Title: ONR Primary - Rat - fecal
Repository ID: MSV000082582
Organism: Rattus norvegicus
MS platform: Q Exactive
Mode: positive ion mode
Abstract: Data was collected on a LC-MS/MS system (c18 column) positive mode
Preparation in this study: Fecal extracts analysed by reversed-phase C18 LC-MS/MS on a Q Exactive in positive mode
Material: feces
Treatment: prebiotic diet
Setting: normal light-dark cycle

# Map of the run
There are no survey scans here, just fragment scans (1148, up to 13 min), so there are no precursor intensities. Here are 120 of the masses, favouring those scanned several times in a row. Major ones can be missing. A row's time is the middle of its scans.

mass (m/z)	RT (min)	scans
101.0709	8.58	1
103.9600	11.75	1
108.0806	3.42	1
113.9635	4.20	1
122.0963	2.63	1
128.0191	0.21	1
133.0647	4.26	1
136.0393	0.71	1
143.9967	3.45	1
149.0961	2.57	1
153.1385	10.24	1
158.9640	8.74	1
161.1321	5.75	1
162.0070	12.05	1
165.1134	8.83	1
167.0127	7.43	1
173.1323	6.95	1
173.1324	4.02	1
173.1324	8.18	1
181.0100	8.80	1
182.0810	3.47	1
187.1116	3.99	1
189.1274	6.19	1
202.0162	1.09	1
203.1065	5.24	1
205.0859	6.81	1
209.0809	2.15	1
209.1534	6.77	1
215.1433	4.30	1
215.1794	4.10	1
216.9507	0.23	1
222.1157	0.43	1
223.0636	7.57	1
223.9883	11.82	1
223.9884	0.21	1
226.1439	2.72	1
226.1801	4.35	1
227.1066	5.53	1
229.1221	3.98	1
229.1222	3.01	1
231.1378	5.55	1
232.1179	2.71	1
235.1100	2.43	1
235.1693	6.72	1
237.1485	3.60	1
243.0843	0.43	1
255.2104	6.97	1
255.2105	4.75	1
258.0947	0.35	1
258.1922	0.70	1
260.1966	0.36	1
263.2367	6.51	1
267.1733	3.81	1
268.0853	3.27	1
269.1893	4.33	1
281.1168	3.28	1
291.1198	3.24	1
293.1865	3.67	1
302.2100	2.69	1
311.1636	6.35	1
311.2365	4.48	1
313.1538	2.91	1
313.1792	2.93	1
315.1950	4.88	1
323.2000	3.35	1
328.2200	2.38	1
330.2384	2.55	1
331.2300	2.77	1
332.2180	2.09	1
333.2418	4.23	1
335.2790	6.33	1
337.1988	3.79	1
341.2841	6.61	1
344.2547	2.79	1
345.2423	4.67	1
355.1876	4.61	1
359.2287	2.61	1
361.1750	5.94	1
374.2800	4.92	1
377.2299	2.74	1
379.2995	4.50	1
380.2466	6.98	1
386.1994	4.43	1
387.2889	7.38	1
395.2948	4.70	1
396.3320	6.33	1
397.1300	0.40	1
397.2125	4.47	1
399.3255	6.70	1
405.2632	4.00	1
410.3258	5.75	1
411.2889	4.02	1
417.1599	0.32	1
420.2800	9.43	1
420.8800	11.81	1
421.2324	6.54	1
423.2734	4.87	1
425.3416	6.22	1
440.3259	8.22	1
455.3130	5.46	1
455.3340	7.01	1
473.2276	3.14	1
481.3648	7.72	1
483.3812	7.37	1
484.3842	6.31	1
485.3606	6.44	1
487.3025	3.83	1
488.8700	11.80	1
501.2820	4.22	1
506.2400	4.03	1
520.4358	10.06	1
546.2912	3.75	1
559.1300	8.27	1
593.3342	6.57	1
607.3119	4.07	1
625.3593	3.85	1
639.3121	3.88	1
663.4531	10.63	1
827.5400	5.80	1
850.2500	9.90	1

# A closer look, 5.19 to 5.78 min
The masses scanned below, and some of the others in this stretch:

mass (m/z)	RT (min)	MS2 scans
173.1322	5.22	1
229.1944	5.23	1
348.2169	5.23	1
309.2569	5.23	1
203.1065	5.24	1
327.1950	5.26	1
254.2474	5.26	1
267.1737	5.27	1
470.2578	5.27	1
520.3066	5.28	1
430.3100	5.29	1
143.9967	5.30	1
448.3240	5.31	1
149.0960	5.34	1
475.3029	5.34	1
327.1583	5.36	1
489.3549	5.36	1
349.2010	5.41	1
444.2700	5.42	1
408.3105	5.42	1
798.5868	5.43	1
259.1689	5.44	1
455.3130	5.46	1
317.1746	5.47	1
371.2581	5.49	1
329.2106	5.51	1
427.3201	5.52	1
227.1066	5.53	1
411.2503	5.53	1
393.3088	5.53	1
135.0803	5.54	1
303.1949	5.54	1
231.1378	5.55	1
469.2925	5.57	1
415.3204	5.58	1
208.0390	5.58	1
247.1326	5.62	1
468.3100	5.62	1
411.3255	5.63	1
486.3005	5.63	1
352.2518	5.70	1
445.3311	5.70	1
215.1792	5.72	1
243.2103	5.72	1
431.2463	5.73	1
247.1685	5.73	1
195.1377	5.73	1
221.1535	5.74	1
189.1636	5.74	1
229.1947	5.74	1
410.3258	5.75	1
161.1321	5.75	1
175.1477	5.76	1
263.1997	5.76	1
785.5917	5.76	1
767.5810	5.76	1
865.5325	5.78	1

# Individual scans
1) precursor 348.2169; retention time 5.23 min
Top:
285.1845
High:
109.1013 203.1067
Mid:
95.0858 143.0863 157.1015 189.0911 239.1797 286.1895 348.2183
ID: Composition C20H30NO4+; not identified further. (p = 1.00). Likely class: Prenol lipids.
Peaks: 95.0858 C7H11+; 109.1013 C8H13+; 143.0863 C11H11+; 157.1015 C12H13+; 189.0911 C12H13O2+; 203.1067 C13H15O2+; 239.1797 C18H23+; 285.1845 C19H25O2+; 348.2183 C20H30NO4+ precursor

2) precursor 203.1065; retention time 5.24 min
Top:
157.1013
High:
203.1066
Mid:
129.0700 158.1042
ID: Composition C13H15O2+; not identified further. (p = 0.99).
Peaks: 129.0700 C10H9+; 157.1013 C12H13+; 203.1066 C13H15O2+ precursor

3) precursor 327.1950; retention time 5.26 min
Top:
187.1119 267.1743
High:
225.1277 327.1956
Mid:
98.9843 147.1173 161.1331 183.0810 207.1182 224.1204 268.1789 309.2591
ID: Composition C21H27O3+; not identified further. (p = 1.00).
Peaks: 147.1173 C11H15+; 161.1331 C12H17+; 183.0810 C13H11O+; 187.1119 C13H15O+; 225.1277 C16H17O+; 267.1743 C19H23O+; 327.1956 C21H27O3+ precursor
Chance of each structure: COC(=O)C1(C)CCCC2(C)C1=CC(=O)c1cc(C(C)C)ccc12 as [M+H]+: 20%; COC(=O)C1(C)CCCC2(C)c3ccc(C(C)C)cc3C(=O)C(O)C12 as [M+H-H2O]+: 13%; something else: 67%

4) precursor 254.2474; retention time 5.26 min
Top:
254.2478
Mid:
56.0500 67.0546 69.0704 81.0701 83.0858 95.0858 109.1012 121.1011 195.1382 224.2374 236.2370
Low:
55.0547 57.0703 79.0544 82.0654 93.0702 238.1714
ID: Composition C16H32NO+; not identified further. (p = 1.00).
Peaks: 55.0547 C4H7+; 56.0500 C3H6N+; 57.0703 C4H9+; 67.0546 C5H7+; 69.0704 C5H9+; 79.0544 C6H7+; 81.0701 C6H9+; 82.0654 C5H8N+; 83.0858 C6H11+; 93.0702 C7H9+; 95.0858 C7H11+; 109.1012 C8H13+; 121.1011 C9H13+; 224.2374 C15H30N+; 236.2370 C16H30N+; 254.2478 C16H32NO+ precursor

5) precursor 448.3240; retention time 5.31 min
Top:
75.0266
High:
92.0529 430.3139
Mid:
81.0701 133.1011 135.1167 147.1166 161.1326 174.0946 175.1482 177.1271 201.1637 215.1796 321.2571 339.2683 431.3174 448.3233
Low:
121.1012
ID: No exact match. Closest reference: Met-CDCA, CSCCC(NC(=O)CCC(C)C1CCC2C3C(O)CC4CC(O)CCC4(C)C3CCC12C)C(=O)O ([M+H-H2O]+ 506.3299), shifted by -58.0055 (-C2H2O2). 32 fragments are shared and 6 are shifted. Ion formula C27H46NO2S+. Treat the relationship as a lead only.
Peaks: 75.0266 C3H7S+; 81.0701 C6H9+; 92.0529 C3H10NS+; 121.1012 C9H13+; 133.1011 C10H13+; 135.1167 C10H15+; 147.1166 C11H15+; 161.1326 C12H17+; 174.0946 C8H16NOS+; 175.1482 C13H19+; 177.1271 C12H17O+; 201.1637 C15H21+; 215.1796 C16H23+; 321.2571 C24H33+; 339.2683 C24H35O+; 430.3139 C27H44NOS+; 448.3233 C27H46NO2S+ precursor

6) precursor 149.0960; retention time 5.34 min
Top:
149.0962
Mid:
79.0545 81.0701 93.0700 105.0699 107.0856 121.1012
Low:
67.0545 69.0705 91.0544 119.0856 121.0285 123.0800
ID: Ion C10H13O+, likely [M+H]+ of C10H12O; structure open. (p = 0.71).
Peaks: 67.0545 C5H7+; 69.0705 C5H9+; 79.0545 C6H7+; 81.0701 C6H9+; 91.0544 C7H7+; 93.0700 C7H9+; 105.0699 C8H9+; 107.0856 C8H11+; 119.0856 C9H11+; 121.1012 C9H13+; 123.0800 C8H11O+; 149.0962 C10H13O+ precursor
Chance of each structure for C10H12O [M+H]+: Mesitaldehyde, Cc1cc(C)c(C=O)c(C)c1: 10%; Cuminaldehyde, CC(C)c1ccc(C=O)cc1: 3%; 2,4,5-trimethylbenzaldehyde, Cc1cc(C)c(C=O)cc1C: 3%; something else: 84%

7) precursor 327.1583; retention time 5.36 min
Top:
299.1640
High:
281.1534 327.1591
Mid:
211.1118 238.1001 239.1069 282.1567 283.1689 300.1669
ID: Composition C20H23O4+; not identified further. (p = 1.00).
Peaks: 211.1118 C15H15O+; 239.1069 C16H15O2+; 281.1534 C19H21O2+; 283.1689 C19H23O2+; 299.1640 C19H23O3+; 327.1591 C20H23O4+ precursor
Chance of each structure for C20H22O4 [M+H]+: triptonolide, CC(C)c1ccc2c(c1O)C(=O)CC1C3=C(CCC21C)C(=O)OC3: 24%; CC(C)C1=CC2=CC3OC(=O)C4(C)CCC=C(C2=C(O)C1=O)C34C: 11%; CC(C)c1cc2c(cc1O)C1(C)CCCC3(C)C(=O)OC(=C31)C2=O: 9%; Triptoquinonide, CC(C)C1=CC(=O)C2=C(CCC3C4=C(CCC23C)C(=O)OC4)C1=O: 5%; something else: 51%

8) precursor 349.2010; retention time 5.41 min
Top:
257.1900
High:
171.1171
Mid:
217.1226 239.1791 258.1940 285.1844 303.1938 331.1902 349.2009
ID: Ion C20H29O5+, likely [M+H]+ of C20H28O5; structure open. (p = 0.94).
Peaks: 171.1171 C13H15+; 217.1226 C14H17O2+; 239.1791 C18H23+; 257.1900 C18H25O+; 285.1844 C19H25O2+; 331.1902 C20H27O4+; 349.2009 C20H29O5+ precursor
Chance of each structure for C20H28O5 [M+H]+: Gibberellin A14, C=C1CC23CC1CCC2C1(C)CCC(O)C(C)(C(=O)O)C1C3C(=O)O: 27%; something else: 73%

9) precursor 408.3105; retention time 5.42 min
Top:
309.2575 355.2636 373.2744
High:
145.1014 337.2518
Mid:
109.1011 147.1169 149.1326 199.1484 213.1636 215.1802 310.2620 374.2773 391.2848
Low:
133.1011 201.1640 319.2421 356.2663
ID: Formula C24H38O4, ion [M+NH4]+. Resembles 12-Ketolithocholic acid (CC(CCC(=O)O)C1CCC2C3CCC4CC(O)CCC4(C)C3CC(=O)C12C) but not peak for peak; possibly an isomer.
Peaks: 109.1011 C8H13+; 309.2575 C23H33+; 337.2518 C24H33O+; 355.2636 C24H35O2+; 373.2744 C24H37O3+; 391.2848 C24H39O4+

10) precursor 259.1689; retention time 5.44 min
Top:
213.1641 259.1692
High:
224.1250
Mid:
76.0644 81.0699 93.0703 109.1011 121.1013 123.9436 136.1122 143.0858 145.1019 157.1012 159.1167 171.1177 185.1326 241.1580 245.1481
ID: Composition C17H23O2+; not identified further. (p = 1.00).
Peaks: 81.0699 C6H9+; 93.0703 C7H9+; 109.1011 C8H13+; 121.1013 C9H13+; 143.0858 C11H11+; 145.1019 C11H13+; 157.1012 C12H13+; 159.1167 C12H15+; 171.1177 C13H15+; 185.1326 C14H17+; 213.1641 C16H21+; 241.1580 C17H21O+; 259.1692 C17H23O2+ precursor

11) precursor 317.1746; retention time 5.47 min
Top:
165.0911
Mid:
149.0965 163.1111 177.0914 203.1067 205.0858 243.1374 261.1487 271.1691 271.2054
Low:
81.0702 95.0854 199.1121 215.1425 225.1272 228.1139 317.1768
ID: Composition C19H25O4+; not identified further. (p = 1.00). Likely class: Benzopyrans.
Peaks: 81.0702 C6H9+; 95.0854 C7H11+; 149.0965 C10H13O+; 163.1111 C11H15O+; 165.0911 C10H13O2+; 177.0914 C11H13O2+; 199.1121 C14H15O+; 203.1067 C13H15O2+; 205.0858 C12H13O3+; 215.1425 C15H19O+; 225.1272 C16H17O+; 243.1374 C16H19O2+; 261.1487 C16H21O3+; 271.1691 C18H23O2+; 317.1768 C19H25O4+ precursor

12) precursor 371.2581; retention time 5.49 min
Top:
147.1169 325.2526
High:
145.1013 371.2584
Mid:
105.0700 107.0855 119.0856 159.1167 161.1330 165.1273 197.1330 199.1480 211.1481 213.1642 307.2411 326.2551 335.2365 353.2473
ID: Composition C24H35O3+; not identified further. (p = 1.00). Likely class: Steroids and steroid derivatives.
Peaks: 105.0700 C8H9+; 107.0855 C8H11+; 119.0856 C9H11+; 145.1013 C11H13+; 147.1169 C11H15+; 159.1167 C12H15+; 161.1330 C12H17+; 165.1273 C11H17O+; 197.1330 C15H17+; 199.1480 C15H19+; 211.1481 C16H19+; 213.1642 C16H21+; 307.2411 C23H31+; 325.2526 C23H33O+; 335.2365 C24H31O+; 353.2473 C24H33O2+; 371.2584 C24H35O3+ precursor

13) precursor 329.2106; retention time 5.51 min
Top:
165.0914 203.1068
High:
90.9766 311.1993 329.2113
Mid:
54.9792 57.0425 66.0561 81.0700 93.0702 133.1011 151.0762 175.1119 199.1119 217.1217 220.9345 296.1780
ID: Composition C21H29O3+; not identified further. (p = 1.00).
Peaks: 81.0700 C6H9+; 93.0702 C7H9+; 133.1011 C10H13+; 151.0762 C9H11O2+; 165.0914 C10H13O2+; 175.1119 C12H15O+; 199.1119 C14H15O+; 203.1068 C13H15O2+; 217.1217 C14H17O2+; 311.1993 C21H27O2+; 329.2113 C21H29O3+ precursor

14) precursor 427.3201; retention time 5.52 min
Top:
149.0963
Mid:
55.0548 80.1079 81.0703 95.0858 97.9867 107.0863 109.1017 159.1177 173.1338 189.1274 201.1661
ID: Composition C28H43O3+; not identified further. (p = 1.00).
Peaks: 55.0548 C4H7+; 81.0703 C6H9+; 95.0858 C7H11+; 107.0863 C8H11+; 109.1017 C8H13+; 149.0963 C10H13O+; 159.1177 C12H15+; 189.1274 C13H17O+

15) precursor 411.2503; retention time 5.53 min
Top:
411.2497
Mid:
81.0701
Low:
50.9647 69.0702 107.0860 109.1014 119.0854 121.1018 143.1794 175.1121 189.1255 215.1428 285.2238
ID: Ion C24H36NaO4+, likely [M+Na]+ of C24H36O4; structure open. (p = 0.94).
Peaks: 69.0702 C5H9+; 81.0701 C6H9+; 107.0860 C8H11+; 109.1014 C8H13+; 119.0854 C9H11+; 121.1018 C9H13+; 143.1794 C10H23+; 175.1121 C12H15O+; 189.1255 C11H18NaO+; 215.1428 C15H19O+; 411.2497 C24H36NaO4+ precursor
Chance of each structure for C24H36O4 [M+Na]+: 3beta-Hydroxy-11-oxo-5beta-chol-8-en-24-oic Acid, CC(CCC(=O)O)C1CCC2C3=C(C(=O)CC21C)C1(C)CCC(O)CC1CC3: 13%; CC(CCC(=O)O)C1CC(=O)C2=C3CCC4CC(O)CCC4(C)C3CCC21C: 9%; something else: 78%

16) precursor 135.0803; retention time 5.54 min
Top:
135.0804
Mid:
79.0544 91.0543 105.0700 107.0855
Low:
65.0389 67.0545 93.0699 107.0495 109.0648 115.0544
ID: Composition C9H11O+; not identified further. (p = 1.00).
Peaks: 65.0389 C5H5+; 67.0545 C5H7+; 79.0544 C6H7+; 91.0543 C7H7+; 93.0699 C7H9+; 105.0700 C8H9+; 107.0495 C7H7O+; 107.0855 C8H11+; 109.0648 C7H9O+; 135.0804 C9H11O+ precursor

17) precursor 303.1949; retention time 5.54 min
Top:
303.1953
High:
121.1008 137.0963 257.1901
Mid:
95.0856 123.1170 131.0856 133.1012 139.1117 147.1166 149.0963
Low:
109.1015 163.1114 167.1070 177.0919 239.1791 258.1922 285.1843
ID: Composition C19H27O3+; not identified further. (p = 1.00). Likely class: Prenol lipids.
Peaks: 95.0856 C7H11+; 109.1015 C8H13+; 121.1008 C9H13+; 123.1170 C9H15+; 131.0856 C10H11+; 133.1012 C10H13+; 137.0963 C9H13O+; 139.1117 C9H15O+; 147.1166 C11H15+; 149.0963 C10H13O+; 163.1114 C11H15O+; 167.1070 C10H15O2+; 177.0919 C11H13O2+; 239.1791 C18H23+; 257.1901 C18H25O+; 285.1843 C19H25O2+; 303.1953 C19H27O3+ precursor

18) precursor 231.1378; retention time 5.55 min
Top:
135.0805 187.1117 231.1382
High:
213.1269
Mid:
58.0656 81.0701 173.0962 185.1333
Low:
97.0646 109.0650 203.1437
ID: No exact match. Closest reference: delta-CEHC, Cc1cc(O)cc2c1OC(C)(CCC(=O)O)CC2 ([M+H-H2O]+ 233.1172), shifted by -1.9793 (+CH2 -O). (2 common, 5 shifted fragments) Ion formula C15H19O2+. The scaffold is a hypothesis.
Peaks: 81.0701 C6H9+; 97.0646 C6H9O+; 109.0650 C7H9O+; 135.0805 C9H11O+; 173.0962 C12H13O+; 185.1333 C14H17+; 187.1117 C13H15O+; 203.1437 C14H19O+; 213.1269 C15H17O+; 231.1382 C15H19O2+ precursor

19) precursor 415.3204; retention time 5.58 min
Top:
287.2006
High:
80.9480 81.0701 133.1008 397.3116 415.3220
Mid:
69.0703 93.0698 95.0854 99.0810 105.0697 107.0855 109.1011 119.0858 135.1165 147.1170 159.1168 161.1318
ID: Composition C27H43O3+; not identified further. (p = 1.00).
Peaks: 69.0703 C5H9+; 81.0701 C6H9+; 93.0698 C7H9+; 95.0854 C7H11+; 99.0810 C6H11O+; 105.0697 C8H9+; 107.0855 C8H11+; 109.1011 C8H13+; 119.0858 C9H11+; 133.1008 C10H13+; 135.1165 C10H15+; 147.1170 C11H15+; 159.1168 C12H15+; 161.1318 C12H17+; 287.2006 C19H27O2+; 397.3116 C27H41O2+; 415.3220 C27H43O3+ precursor

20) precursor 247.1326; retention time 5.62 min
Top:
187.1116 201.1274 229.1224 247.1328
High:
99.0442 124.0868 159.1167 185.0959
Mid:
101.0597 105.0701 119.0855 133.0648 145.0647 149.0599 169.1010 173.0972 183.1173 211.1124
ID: Composition C15H19O3+; not identified further. (p = 1.00).
Peaks: 99.0442 C5H7O2+; 101.0597 C5H9O2+; 105.0701 C8H9+; 119.0855 C9H11+; 133.0648 C9H9O+; 145.0647 C10H9O+; 149.0599 C9H9O2+; 159.1167 C12H15+; 169.1010 C13H13+; 173.0972 C12H13O+; 183.1173 C14H15+; 185.0959 C13H13O+; 187.1116 C13H15O+; 201.1274 C14H17O+; 211.1124 C15H15O+; 229.1224 C15H17O2+; 247.1328 C15H19O3+ precursor

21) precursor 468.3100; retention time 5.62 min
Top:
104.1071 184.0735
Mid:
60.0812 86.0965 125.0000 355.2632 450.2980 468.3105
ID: [M+H]+ of LPC 14:0, C22H46NO7P (rule-based lipid annotation).
Peaks: 60.0812 C3H10N+; 86.0965 C5H12N+; 104.1071 C5H14NO+; 125.0000 C2H6O4P+; 184.0735 C5H15NO4P+; 450.2980 C22H45NO6P+; 468.3105 C22H47NO7P+ precursor

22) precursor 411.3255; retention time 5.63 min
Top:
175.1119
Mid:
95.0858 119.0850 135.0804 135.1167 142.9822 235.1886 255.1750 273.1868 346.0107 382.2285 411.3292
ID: Composition C28H43O2+; not identified further. (p = 1.00). Likely class: Prenol lipids.
Peaks: 95.0858 C7H11+; 119.0850 C9H11+; 135.0804 C9H11O+; 135.1167 C10H15+; 175.1119 C12H15O+; 255.1750 C18H23O+; 411.3292 C28H43O2+ precursor

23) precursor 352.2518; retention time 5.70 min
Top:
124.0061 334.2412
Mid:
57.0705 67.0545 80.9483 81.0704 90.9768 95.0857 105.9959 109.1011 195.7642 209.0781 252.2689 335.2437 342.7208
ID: Ion C17H38NO4S+, likely [M+H]+ of C17H37NO4S; structure open. (p = 0.96). Likely class: Organic sulfonic acids and derivatives.
Peaks: 57.0705 C4H9+; 67.0545 C5H7+; 81.0704 C6H9+; 95.0857 C7H11+; 105.9959 C2H4NO2S+; 109.1011 C8H13+; 124.0061 C2H6NO3S+; 252.2689 C17H34N+; 334.2412 C17H36NO3S+

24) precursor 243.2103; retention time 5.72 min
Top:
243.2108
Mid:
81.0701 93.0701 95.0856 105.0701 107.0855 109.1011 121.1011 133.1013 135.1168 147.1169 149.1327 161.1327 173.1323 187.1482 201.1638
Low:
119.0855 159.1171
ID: Composition C18H27+; not identified further. (p = 1.00).
Peaks: 81.0701 C6H9+; 93.0701 C7H9+; 95.0856 C7H11+; 105.0701 C8H9+; 107.0855 C8H11+; 109.1011 C8H13+; 119.0855 C9H11+; 121.1011 C9H13+; 133.1013 C10H13+; 135.1168 C10H15+; 147.1169 C11H15+; 149.1327 C11H17+; 159.1171 C12H15+; 161.1327 C12H17+; 173.1323 C13H17+; 187.1482 C14H19+; 201.1638 C15H21+; 243.2108 C18H27+ precursor

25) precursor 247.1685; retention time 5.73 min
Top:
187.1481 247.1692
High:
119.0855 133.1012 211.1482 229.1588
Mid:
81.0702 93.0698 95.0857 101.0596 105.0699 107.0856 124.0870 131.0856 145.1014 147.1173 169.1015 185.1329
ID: Composition C16H23O2+; not identified further. (p = 1.00).
Peaks: 81.0702 C6H9+; 93.0698 C7H9+; 95.0857 C7H11+; 101.0596 C5H9O2+; 105.0699 C8H9+; 107.0856 C8H11+; 119.0855 C9H11+; 131.0856 C10H11+; 133.1012 C10H13+; 145.1014 C11H13+; 147.1173 C11H15+; 169.1015 C13H13+; 185.1329 C14H17+; 187.1481 C14H19+; 211.1482 C16H19+; 229.1588 C16H21O+; 247.1692 C16H23O2+ precursor

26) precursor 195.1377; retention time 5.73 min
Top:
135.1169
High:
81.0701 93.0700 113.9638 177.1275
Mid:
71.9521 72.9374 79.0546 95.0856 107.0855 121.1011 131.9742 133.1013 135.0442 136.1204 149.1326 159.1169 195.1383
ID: Ion C12H19O2+, likely [M+H]+ of C12H18O2; structure open. (p = 0.96).
Peaks: 79.0546 C6H7+; 81.0701 C6H9+; 93.0700 C7H9+; 95.0856 C7H11+; 107.0855 C8H11+; 121.1011 C9H13+; 133.1013 C10H13+; 135.1169 C10H15+; 149.1326 C11H17+; 159.1169 C12H15+; 177.1275 C12H17O+; 195.1383 C12H19O2+ precursor

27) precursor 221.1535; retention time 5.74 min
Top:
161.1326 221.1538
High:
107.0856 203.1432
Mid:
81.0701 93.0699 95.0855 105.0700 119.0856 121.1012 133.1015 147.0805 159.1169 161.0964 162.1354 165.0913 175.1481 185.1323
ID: Composition C14H21O2+; not identified further. (p = 1.00).
Peaks: 81.0701 C6H9+; 93.0699 C7H9+; 95.0855 C7H11+; 105.0700 C8H9+; 107.0856 C8H11+; 119.0856 C9H11+; 121.1012 C9H13+; 133.1015 C10H13+; 147.0805 C10H11O+; 159.1169 C12H15+; 161.0964 C11H13O+; 161.1326 C12H17+; 165.0913 C10H13O2+; 175.1481 C13H19+; 185.1323 C14H17+; 203.1432 C14H19O+; 221.1538 C14H21O2+ precursor

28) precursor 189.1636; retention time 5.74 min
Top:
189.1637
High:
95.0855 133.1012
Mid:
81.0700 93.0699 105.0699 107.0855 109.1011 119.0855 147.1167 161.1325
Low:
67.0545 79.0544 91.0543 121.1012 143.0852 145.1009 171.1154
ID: Composition C14H21+; not identified further. (p = 1.00).
Peaks: 67.0545 C5H7+; 79.0544 C6H7+; 81.0700 C6H9+; 91.0543 C7H7+; 93.0699 C7H9+; 95.0855 C7H11+; 105.0699 C8H9+; 107.0855 C8H11+; 109.1011 C8H13+; 119.0855 C9H11+; 121.1012 C9H13+; 133.1012 C10H13+; 145.1009 C11H13+; 147.1167 C11H15+; 161.1325 C12H17+; 189.1637 C14H21+ precursor

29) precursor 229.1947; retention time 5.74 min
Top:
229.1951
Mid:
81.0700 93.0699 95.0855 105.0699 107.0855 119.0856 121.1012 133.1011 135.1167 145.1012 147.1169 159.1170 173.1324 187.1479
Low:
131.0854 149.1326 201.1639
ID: Composition C17H25+; not identified further. (p = 0.99).
Peaks: 81.0700 C6H9+; 93.0699 C7H9+; 95.0855 C7H11+; 105.0699 C8H9+; 107.0855 C8H11+; 119.0856 C9H11+; 121.1012 C9H13+; 131.0854 C10H11+; 133.1011 C10H13+; 135.1167 C10H15+; 145.1012 C11H13+; 147.1169 C11H15+; 149.1326 C11H17+; 159.1170 C12H15+; 173.1324 C13H17+; 187.1479 C14H19+; 201.1639 C15H21+; 229.1951 C17H25+ precursor

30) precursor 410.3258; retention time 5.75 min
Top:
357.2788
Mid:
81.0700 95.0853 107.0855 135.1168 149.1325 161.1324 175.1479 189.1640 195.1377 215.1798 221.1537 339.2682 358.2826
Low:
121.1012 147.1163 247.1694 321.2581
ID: ChenoDeoxyCholic acid, CC(CCC(=O)O)C1CCC2C3C(O)CC4CC(O)CCC4(C)C3CCC12C or a close isomer (C24H40O4, [M+NH4]+). (p = 0.91). Likely class: Steroids and steroid derivatives.
Peaks: 81.0700 C6H9+; 95.0853 C7H11+; 107.0855 C8H11+; 121.1012 C9H13+; 135.1168 C10H15+; 147.1163 C11H15+; 149.1325 C11H17+; 161.1324 C12H17+; 175.1479 C13H19+; 189.1640 C14H21+; 195.1377 C12H19O2+; 215.1798 C16H23+; 221.1537 C14H21O2+; 321.2581 C24H33+; 339.2682 C24H35O+; 357.2788 C24H37O2+

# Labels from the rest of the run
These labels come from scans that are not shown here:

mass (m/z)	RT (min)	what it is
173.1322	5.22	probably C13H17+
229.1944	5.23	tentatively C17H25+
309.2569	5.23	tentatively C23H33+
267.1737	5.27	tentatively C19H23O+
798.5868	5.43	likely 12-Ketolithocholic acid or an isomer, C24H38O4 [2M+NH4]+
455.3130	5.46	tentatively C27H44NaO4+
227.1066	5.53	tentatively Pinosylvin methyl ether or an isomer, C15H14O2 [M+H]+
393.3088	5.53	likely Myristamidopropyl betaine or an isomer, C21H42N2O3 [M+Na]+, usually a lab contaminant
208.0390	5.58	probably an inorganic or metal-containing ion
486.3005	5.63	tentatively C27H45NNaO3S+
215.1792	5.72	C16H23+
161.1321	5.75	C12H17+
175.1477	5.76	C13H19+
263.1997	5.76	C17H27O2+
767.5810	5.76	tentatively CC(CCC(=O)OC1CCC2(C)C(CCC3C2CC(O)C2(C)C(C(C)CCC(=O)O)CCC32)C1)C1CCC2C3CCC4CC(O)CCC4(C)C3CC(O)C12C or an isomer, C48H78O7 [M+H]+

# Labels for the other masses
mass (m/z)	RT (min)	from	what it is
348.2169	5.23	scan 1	C20H30NO4+
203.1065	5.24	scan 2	C13H15O2+
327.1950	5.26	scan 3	C21H27O3+
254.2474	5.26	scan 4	C16H32NO+
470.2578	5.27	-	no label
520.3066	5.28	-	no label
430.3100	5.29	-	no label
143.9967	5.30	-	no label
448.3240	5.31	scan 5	C27H46NO2S+
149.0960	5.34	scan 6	probably C10H12O [M+H]+
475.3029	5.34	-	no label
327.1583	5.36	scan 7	C20H23O4+
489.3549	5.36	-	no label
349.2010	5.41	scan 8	probably C20H28O5 [M+H]+
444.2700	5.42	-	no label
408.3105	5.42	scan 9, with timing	probably [M+NH4]+ of the molecule that gives 798.5868 (likely 12-Ketolithocholic acid or an isomer)
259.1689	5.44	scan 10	C17H23O2+
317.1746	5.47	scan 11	C19H25O4+
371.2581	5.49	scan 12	C24H35O3+
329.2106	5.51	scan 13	C21H29O3+
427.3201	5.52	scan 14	C28H43O3+
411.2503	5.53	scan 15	probably C24H36O4 [M+Na]+
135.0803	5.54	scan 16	C9H11O+
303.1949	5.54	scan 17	C19H27O3+
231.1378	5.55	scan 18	C15H19O2+
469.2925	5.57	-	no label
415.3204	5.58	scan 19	C27H43O3+
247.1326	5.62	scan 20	C15H19O3+
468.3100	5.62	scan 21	LPC 14:0, C22H46NO7P [M+H]+
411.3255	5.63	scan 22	C28H43O2+
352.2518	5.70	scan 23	probably C17H37NO4S [M+H]+
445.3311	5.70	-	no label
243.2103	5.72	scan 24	C18H27+
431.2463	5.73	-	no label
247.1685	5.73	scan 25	C16H23O2+
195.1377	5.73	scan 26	probably C12H18O2 [M+H]+
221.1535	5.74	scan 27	C14H21O2+
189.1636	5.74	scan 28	C14H21+
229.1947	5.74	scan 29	C17H25+
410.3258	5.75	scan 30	ChenoDeoxyCholic acid or an isomer, C24H40O4 [M+NH4]+
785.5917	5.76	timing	probably [2M+H]+ of the molecule that gives 410.3258 (ChenoDeoxyCholic acid or an isomer)
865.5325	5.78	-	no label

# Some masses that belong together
- At 5.43 min, 2 masses probably come from one molecule, likely 12-Ketolithocholic acid or an isomer (C24H38O4): 798.5868 [2M+NH4]+ and 408.3105 [M+NH4]+.
- At 5.75 min, 2 masses probably come from one molecule, ChenoDeoxyCholic acid or an isomer (C24H40O4): 410.3258 [M+NH4]+ and 785.5917 [2M+H]+.